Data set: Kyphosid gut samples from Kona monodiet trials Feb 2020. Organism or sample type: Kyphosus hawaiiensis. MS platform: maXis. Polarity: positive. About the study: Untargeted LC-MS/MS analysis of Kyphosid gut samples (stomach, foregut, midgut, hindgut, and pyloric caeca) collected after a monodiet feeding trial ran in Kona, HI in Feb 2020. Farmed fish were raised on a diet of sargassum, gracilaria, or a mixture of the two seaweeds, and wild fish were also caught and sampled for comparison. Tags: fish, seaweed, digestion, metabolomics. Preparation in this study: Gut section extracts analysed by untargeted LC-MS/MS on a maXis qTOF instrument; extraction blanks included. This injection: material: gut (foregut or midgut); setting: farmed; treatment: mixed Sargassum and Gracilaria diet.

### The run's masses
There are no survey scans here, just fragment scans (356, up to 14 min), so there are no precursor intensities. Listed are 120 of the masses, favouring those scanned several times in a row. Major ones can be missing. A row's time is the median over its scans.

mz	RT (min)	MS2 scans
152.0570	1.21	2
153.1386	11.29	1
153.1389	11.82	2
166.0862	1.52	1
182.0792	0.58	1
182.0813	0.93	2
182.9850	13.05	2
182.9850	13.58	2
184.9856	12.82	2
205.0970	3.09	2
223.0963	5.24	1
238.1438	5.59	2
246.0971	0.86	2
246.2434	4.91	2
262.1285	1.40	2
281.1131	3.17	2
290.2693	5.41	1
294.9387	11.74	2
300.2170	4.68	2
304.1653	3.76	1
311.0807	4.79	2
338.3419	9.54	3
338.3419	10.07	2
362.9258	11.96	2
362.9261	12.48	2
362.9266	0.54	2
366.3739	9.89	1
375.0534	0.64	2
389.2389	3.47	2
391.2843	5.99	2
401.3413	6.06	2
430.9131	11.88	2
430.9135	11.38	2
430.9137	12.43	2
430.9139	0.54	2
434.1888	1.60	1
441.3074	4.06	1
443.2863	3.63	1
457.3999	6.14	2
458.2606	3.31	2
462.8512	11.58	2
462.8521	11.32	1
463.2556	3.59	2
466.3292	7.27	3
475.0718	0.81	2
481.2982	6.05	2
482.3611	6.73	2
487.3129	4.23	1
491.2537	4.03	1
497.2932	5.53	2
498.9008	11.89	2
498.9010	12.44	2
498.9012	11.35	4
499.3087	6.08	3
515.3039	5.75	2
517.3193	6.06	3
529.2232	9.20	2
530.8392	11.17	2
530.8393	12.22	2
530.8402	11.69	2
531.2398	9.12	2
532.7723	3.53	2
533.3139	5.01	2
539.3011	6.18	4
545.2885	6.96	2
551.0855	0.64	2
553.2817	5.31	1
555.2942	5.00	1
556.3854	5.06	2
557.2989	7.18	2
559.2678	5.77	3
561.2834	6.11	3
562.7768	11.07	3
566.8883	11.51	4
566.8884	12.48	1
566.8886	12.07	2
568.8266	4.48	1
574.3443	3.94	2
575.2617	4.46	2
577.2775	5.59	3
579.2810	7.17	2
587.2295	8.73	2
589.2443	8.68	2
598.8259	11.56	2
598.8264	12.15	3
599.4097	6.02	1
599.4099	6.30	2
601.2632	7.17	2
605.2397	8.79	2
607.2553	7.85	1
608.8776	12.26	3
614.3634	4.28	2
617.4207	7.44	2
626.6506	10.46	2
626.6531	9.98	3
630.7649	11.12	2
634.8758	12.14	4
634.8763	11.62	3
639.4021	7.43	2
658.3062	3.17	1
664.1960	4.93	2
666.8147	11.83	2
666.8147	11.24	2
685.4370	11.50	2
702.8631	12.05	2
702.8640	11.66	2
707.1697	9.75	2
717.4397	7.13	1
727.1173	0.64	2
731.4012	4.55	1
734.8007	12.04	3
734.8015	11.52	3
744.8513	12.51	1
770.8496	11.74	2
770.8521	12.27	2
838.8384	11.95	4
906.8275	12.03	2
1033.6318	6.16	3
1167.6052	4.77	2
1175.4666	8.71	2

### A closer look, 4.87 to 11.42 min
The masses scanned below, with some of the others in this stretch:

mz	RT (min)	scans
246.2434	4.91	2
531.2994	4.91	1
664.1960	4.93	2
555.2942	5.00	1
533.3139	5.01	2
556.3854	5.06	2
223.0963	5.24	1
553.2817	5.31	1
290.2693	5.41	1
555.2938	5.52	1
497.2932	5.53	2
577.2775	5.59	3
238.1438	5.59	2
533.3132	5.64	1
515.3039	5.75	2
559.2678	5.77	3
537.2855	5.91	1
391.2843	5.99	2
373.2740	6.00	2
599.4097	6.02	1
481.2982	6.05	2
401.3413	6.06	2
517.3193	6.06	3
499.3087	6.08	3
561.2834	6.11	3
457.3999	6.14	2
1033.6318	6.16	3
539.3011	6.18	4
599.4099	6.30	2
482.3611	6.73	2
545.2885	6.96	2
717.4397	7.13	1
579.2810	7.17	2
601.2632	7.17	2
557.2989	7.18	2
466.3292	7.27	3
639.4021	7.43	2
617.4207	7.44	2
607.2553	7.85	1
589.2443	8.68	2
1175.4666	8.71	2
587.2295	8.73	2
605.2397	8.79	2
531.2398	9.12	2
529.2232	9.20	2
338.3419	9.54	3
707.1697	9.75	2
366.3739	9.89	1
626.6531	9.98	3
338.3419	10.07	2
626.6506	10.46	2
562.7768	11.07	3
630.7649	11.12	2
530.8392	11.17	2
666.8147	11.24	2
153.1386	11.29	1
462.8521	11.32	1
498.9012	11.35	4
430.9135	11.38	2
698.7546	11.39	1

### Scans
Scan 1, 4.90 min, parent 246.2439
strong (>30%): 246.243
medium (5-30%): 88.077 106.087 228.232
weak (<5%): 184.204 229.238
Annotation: Composition C14H32NO2+; not identified further.

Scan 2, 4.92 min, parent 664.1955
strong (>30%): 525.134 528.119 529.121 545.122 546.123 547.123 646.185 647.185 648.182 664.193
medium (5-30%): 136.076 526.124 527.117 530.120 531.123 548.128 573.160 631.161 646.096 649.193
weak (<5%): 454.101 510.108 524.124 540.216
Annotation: Losses from the precursor: H2O to 646.185. Formula candidates: C33H34N3O10S+ 0.22. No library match.

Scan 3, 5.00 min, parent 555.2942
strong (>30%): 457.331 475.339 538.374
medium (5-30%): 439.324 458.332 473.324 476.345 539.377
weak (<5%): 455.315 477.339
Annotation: [M+Na]+ of C27H48O8S; a weak lead is 5b-Cyprinol sulfate, CC(CCCC(CO)COS(=O)(=O)O)C1CCC2C3C(O)CC4CC(O)CCC4(C)C3CC(O)C12C or something close to it. Likely class: Steroids and steroid derivatives.
Annotated peaks:
- 457.331 C27H46NaO4+ (loss of H2O4S)
- 473.324 C27H46NaO5+ (loss of H2O3S)
- 475.339 C27H48NaO5+ (loss of SO3)

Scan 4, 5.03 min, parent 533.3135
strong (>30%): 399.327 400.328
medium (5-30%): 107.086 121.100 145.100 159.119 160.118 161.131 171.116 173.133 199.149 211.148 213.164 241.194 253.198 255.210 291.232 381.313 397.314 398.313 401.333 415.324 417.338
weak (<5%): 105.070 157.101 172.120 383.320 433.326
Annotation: Elutes with scan 3, and the two masses fit one molecule, C27H48O8S, as [M+Na]+ there and [M+H]+ here. The ion is then C27H49O8S+.

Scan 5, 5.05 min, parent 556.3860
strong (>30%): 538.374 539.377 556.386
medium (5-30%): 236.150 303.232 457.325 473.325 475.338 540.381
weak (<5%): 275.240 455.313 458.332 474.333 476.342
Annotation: Tentative composition C30H54NO8+.
Annotated peaks:
- 236.150 C10H22NO5+
- 303.232 C20H31O2+
- 538.374 C30H52NO7+ (loss of H2O)
- 556.386 precursor

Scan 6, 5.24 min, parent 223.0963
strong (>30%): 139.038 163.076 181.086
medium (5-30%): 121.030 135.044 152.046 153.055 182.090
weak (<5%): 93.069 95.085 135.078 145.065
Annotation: Composition C12H15O4+; not identified further. Likely class: Fatty Acyls.
Annotated peaks:
- 93.069 C7H9+
- 135.044 C8H7O2+ (loss of C4H8O2)
- 145.065 C10H9O+ (loss of C2H6O3)
- 153.055 C8H9O3+ (loss of C4H6O)
- 163.076 C10H11O2+ (loss of C2H4O2)
- 181.086 C10H13O3+ (loss of C2H2O)

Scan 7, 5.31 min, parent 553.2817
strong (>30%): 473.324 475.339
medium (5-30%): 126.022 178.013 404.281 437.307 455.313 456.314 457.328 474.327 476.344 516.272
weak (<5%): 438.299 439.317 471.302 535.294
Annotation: Likely formula C27H46O8S ([M+Na]+, ion C27H46NaO8S+).

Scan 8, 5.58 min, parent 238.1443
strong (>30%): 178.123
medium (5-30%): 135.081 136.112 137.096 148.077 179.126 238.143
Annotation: Likely formula C13H19NO3 ([M+H]+, ion C13H20NO3+).
Annotated peaks:
- 135.081 C9H11O+
- 136.112 C9H14N+
- 137.096 C9H13O+
- 148.077 C9H10NO+ (loss of C4H10O2)
- 178.123 C11H16NO+ (loss of C2H4O2)
- 238.143 precursor

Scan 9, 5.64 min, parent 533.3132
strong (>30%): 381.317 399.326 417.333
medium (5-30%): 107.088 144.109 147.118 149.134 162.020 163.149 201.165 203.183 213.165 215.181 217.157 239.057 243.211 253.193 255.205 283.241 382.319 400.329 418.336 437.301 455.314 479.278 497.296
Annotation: Composition C27H49O8S+; not identified further.

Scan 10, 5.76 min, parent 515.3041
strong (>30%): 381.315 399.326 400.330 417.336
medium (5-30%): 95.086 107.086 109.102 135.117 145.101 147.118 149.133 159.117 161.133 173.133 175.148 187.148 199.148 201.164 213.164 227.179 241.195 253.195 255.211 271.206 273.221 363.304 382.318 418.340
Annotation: Composition C27H47O7S+; not identified further.

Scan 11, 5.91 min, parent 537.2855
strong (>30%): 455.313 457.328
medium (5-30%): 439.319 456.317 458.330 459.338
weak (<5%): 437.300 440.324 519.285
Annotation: Composition C27H46NaO7S+; not identified further. Another ion of the same compound would help confirm this.

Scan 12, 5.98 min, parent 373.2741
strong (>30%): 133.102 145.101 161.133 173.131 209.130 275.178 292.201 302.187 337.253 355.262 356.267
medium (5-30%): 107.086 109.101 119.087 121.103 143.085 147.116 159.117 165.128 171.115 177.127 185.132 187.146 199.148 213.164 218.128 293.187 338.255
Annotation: Composition C24H37O3+; not identified further.

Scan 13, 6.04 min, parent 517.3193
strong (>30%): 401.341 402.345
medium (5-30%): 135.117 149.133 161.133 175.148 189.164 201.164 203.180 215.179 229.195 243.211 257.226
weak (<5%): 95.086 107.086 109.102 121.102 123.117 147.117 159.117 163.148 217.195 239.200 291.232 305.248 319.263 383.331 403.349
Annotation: Likely formula C27H48O7S ([M+H]+, ion C27H49O7S+).

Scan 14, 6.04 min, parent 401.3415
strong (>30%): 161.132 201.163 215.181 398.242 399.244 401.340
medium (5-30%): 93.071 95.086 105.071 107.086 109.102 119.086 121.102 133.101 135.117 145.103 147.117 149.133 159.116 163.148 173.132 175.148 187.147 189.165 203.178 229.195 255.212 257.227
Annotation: Composition C27H45O2+; not identified further. Likely class: Steroids and steroid derivatives.
Annotated peaks:
- 93.071 C7H9+
- 95.086 C7H11+
- 105.071 C8H9+
- 107.086 C8H11+
- 109.102 C8H13+
- 119.086 C9H11+
- 121.102 C9H13+
- 133.101 C10H13+
- 135.117 C10H15+
- 147.117 C11H15+
- 149.133 C11H17+
- 161.132 C12H17+
- 163.148 C12H19+
- 173.132 C13H17+
- 175.148 C13H19+
- 189.165 C14H21+
- 215.181 C16H23+
- 229.195 C17H25+
- 255.212 C19H27+
- 257.227 C19H29+
- 401.340 precursor
Structure candidates, most likely first:
- 7% CC(CCCC(CO)CO)C1CCC2C3C(O)CC4CC(O)CCC4(C)C3CCC12C as [M+H-2H2O]+
- 3% 3beta-Hydroxy-5beta-cholestan-26-oic acid, CC(CCCC(C)C1CCC2C3CCC4CC(O)CCC4(C)C3CCC12C)C(=O)O as [M+H-H2O]+
- 3% CC(CCCC(CO)CO)C1CCC2C3CCC4CC(O)CCC4(C)C3CC(O)C12C as [M+H-2H2O]+ (in silico)
- 87% other

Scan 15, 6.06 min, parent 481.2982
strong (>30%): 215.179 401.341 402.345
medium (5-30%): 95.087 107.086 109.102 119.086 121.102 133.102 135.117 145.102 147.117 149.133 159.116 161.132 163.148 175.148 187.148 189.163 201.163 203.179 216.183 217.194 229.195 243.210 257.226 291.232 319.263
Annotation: Comes out with scan 13, and together they fit one molecule, C27H48O7S, as [M+H]+ there and [M+H-2H2O]+ here. The ion is then C27H45O5S+.
Annotated peaks:
- 95.087 C7H11+
- 107.086 C8H11+
- 109.102 C8H13+
- 119.086 C9H11+
- 121.102 C9H13+
- 133.102 C10H13+
- 135.117 C10H15+
- 145.102 C11H13+
- 147.117 C11H15+
- 149.133 C11H17+
- 159.116 C12H15+
- 161.132 C12H17+
- 163.148 C12H19+
- 175.148 C13H19+
- 187.148 C14H19+
- 189.163 C14H21+
- 201.163 C15H21+
- 203.179 C15H23+
- 215.179 C16H23+
- 229.195 C17H25+
- 243.210 C18H27+
- 257.226 C19H29+
- 291.232 C19H31O2+
- 319.263 C21H35O2+
- 401.341 C27H45O2+ (loss of SO3)

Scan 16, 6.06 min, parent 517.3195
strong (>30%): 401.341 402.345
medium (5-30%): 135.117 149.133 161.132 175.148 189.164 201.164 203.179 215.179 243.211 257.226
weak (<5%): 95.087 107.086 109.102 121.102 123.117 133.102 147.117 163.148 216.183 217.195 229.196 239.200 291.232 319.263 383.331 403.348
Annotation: Likely formula C27H48O7S ([M+H]+, ion C27H49O7S+).

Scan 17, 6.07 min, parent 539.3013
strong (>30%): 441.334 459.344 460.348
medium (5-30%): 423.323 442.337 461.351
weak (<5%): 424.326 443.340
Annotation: Likely formula C27H48O7S ([M+Na]+, ion C27H48NaO7S+). Likely class: Steroids and steroid derivatives. This scan alone may not settle the call.
Annotated peaks:
- 441.334 C27H46NaO3+ (loss of H2O4S)
- 459.344 C27H48NaO4+ (loss of SO3)

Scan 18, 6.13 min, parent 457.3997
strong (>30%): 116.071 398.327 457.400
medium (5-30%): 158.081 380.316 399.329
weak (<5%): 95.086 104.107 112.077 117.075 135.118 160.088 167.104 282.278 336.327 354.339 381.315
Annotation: Losses from the precursor: C3H9N to 398.327. Fragments with one fitting formula: 116.071 C5H10NO2+, 104.107 C5H14NO+, 95.086 C7H11+. Formula: undetermined. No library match.

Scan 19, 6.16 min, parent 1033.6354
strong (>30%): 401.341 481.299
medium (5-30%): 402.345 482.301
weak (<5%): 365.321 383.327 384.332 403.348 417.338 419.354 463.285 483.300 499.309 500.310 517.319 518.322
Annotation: Tentative composition C54H97O14S2+. Likely class: Steroids and steroid derivatives.
Annotated peaks:
- 401.341 C27H45O2+
- 481.299 C27H45O5S+

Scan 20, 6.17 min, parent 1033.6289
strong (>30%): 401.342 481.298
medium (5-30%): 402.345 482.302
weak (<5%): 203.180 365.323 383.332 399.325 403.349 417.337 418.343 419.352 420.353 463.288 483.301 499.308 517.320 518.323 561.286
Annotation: Tentative composition C54H97O14S2+. Likely class: Steroids and steroid derivatives.
Annotated peaks:
- 401.342 C27H45O2+
- 481.298 C27H45O5S+

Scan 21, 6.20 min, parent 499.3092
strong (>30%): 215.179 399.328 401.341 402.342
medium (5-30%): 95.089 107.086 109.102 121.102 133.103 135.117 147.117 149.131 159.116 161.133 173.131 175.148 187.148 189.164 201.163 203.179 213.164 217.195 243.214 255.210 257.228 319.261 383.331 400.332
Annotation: Comes out with scan 13, and together they fit one molecule, C27H48O7S, as [M+H]+ there and [M+H-H2O]+ here. That would make the ion C27H47O6S+.
Annotated peaks:
- 107.086 C8H11+
- 121.102 C9H13+
- 135.117 C10H15+
- 147.117 C11H15+
- 159.116 C12H15+
- 161.133 C12H17+
- 175.148 C13H19+
- 187.148 C14H19+
- 189.164 C14H21+
- 201.163 C15H21+
- 213.164 C16H21+
- 215.179 C16H23+
- 217.195 C16H25+
- 243.214 C15H31S+
- 255.210 C19H27+
- 399.328 C27H43O2+

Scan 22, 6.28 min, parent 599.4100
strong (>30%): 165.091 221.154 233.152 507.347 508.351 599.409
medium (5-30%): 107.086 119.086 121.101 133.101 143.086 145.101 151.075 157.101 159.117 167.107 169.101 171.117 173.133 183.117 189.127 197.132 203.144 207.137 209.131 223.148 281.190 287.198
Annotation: Tentative composition C40H55O4+.
Annotated peaks:
- 107.086 C8H11+
- 119.086 C9H11+
- 121.101 C9H13+
- 133.101 C10H13+
- 143.086 C11H11+
- 145.101 C11H13+
- 151.075 C9H11O2+
- 157.101 C12H13+
- 159.117 C12H15+
- 165.091 C10H13O2+
- 167.107 C10H15O2+
- 169.101 C13H13+
- 171.117 C13H15+
- 173.133 C13H17+
- 183.117 C14H15+
- 189.127 C13H17O+
- 197.132 C15H17+
- 203.144 C14H19O+
- 221.154 C14H21O2+
- 223.148 C17H19+
- 281.190 C20H25O+
- 507.347 C33H47O4+ (loss of C7H8)
- 599.409 precursor

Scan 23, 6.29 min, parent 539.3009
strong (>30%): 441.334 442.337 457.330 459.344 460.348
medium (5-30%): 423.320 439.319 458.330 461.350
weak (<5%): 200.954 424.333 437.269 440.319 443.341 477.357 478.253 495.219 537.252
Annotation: Likely formula C27H48O7S ([M+Na]+, ion C27H48NaO7S+).

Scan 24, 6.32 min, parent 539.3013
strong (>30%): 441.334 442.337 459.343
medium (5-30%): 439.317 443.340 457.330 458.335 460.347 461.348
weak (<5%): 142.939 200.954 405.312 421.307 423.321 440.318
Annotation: Composition C27H48NaO7S+; not identified further. This scan alone may not settle the call.

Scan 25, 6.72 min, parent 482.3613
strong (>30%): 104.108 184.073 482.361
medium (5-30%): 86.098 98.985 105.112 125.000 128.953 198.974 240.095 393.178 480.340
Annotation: Likely the lipid LPC O-16:0 (C24H52NO6P, [M+H]+).
Annotated peaks:
- 98.985 H4O4P+
- 104.108 C5H14NO+
- 125.000 C2H6O4P+
- 184.073 C5H15NO4P+
- 482.361 precursor

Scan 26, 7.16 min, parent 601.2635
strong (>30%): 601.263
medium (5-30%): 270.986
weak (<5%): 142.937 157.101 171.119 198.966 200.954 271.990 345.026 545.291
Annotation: Tentative composition C30H42NaO11+. This scan alone may not settle the call.
Annotated peaks:
- 157.101 C12H13+
- 601.263 precursor

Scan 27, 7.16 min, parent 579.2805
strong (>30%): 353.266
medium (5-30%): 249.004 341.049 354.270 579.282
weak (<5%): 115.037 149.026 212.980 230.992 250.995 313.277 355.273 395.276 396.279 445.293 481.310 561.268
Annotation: Likely the lipid SQMG 16:0 (C25H48O11S, [M+Na]+).
Annotated peaks:
- 353.266 C19H38NaO4+
- 579.282 precursor

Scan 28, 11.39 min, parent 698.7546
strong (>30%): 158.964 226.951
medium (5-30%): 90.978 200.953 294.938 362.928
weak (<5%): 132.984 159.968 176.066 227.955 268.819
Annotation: Reads as inorganic or metal-containing ion.

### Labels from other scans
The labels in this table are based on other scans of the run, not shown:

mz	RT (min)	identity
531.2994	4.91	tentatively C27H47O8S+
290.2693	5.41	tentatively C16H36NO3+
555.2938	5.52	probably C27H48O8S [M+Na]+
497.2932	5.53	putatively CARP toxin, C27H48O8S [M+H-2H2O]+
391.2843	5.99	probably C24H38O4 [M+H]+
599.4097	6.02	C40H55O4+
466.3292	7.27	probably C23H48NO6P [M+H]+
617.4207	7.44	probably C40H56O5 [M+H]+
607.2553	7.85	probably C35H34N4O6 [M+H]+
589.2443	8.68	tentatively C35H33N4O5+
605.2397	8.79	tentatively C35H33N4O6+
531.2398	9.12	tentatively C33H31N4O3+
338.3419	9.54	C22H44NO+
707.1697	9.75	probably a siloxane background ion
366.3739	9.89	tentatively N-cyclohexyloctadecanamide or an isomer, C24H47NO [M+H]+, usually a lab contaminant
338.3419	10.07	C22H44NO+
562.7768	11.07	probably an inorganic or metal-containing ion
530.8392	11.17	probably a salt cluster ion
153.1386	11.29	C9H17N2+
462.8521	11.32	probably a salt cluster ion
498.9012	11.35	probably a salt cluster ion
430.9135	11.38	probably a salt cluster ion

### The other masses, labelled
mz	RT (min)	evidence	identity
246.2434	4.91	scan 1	probably C14H32NO2+
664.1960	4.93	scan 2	unassigned
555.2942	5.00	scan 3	tentatively 5b-Cyprinol sulfate or an isomer, C27H48O8S [M+Na]+
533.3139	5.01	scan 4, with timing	probably [M+H]+ of the molecule that gives 555.2942 (tentatively 5b-Cyprinol sulfate or an isomer)
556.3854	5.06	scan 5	tentatively C30H54NO8+
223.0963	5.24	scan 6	C12H15O4+
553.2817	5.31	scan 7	probably C27H46O8S [M+Na]+
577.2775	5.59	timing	probably [M+2Na-H]+ of the molecule that gives 555.2938 (C27H48O8S)
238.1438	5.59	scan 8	probably C13H19NO3 [M+H]+
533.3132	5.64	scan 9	probably C27H49O8S+
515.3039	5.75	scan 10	probably C27H47O7S+
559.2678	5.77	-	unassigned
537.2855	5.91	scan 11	probably C27H46NaO7S+
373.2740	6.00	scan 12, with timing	probably [M+H-H2O]+ of the molecule that gives 391.2843 (C24H38O4)
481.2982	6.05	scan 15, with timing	probably [M+H-2H2O]+ of the molecule that gives 517.3193 (C27H48O7S)
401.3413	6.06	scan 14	C27H45O2+
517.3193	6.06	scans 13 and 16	probably C27H48O7S [M+H]+
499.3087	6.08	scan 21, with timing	probably [M+H-H2O]+ of the molecule that gives 517.3193 (C27H48O7S)
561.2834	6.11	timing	probably [M+2Na-H]+ of the molecule that gives 517.3193 (C27H48O7S)
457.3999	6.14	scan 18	unassigned
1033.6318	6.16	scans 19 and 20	tentatively C54H97O14S2+
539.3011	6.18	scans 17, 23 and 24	probably C27H48O7S [M+Na]+
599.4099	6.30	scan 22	tentatively C40H55O4+
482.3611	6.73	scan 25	likely LPC O-16:0, C24H52NO6P [M+H]+
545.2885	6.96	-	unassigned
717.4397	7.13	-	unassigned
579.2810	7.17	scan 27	likely SQMG 16:0, C25H48O11S [M+Na]+
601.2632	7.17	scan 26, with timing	tentatively C30H42NaO11+, though it may just be [M+2Na-H]+ of the molecule that gives 579.2810 (likely SQMG 16:0)
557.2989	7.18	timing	probably [M+H]+ of the molecule that gives 579.2810 (likely SQMG 16:0)
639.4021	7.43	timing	probably [M+Na]+ of the molecule that gives 617.4207 (C40H56O5)
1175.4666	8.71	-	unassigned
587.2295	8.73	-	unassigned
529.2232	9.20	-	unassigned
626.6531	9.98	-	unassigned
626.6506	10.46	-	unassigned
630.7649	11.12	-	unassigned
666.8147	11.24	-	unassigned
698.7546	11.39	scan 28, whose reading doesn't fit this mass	unassigned

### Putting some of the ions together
- At 5.00 min, 2 masses probably come from one molecule, tentatively 5b-Cyprinol sulfate or an isomer (C27H48O8S): 555.2942 [M+Na]+ and 533.3139 [M+H]+.
- At 5.52 min, 2 masses probably come from one molecule, C27H48O8S: 555.2938 [M+Na]+ and 577.2775 [M+2Na-H]+.
- At 5.99 min, 2 masses probably come from one molecule, C24H38O4: 391.2843 [M+H]+ and 373.2740 [M+H-H2O]+.
- At 6.06 min, 4 masses probably come from one molecule, C27H48O7S: 517.3193 [M+H]+, 499.3087 [M+H-H2O]+, 481.2982 [M+H-2H2O]+ and 561.2834 [M+2Na-H]+.
- At 7.17 min, 2 masses probably come from one molecule, likely SQMG 16:0 (C25H48O11S): 579.2810 [M+Na]+ and 557.2989 [M+H]+.
- At 7.44 min, 2 masses probably come from one molecule, C40H56O5: 617.4207 [M+H]+ and 639.4021 [M+Na]+.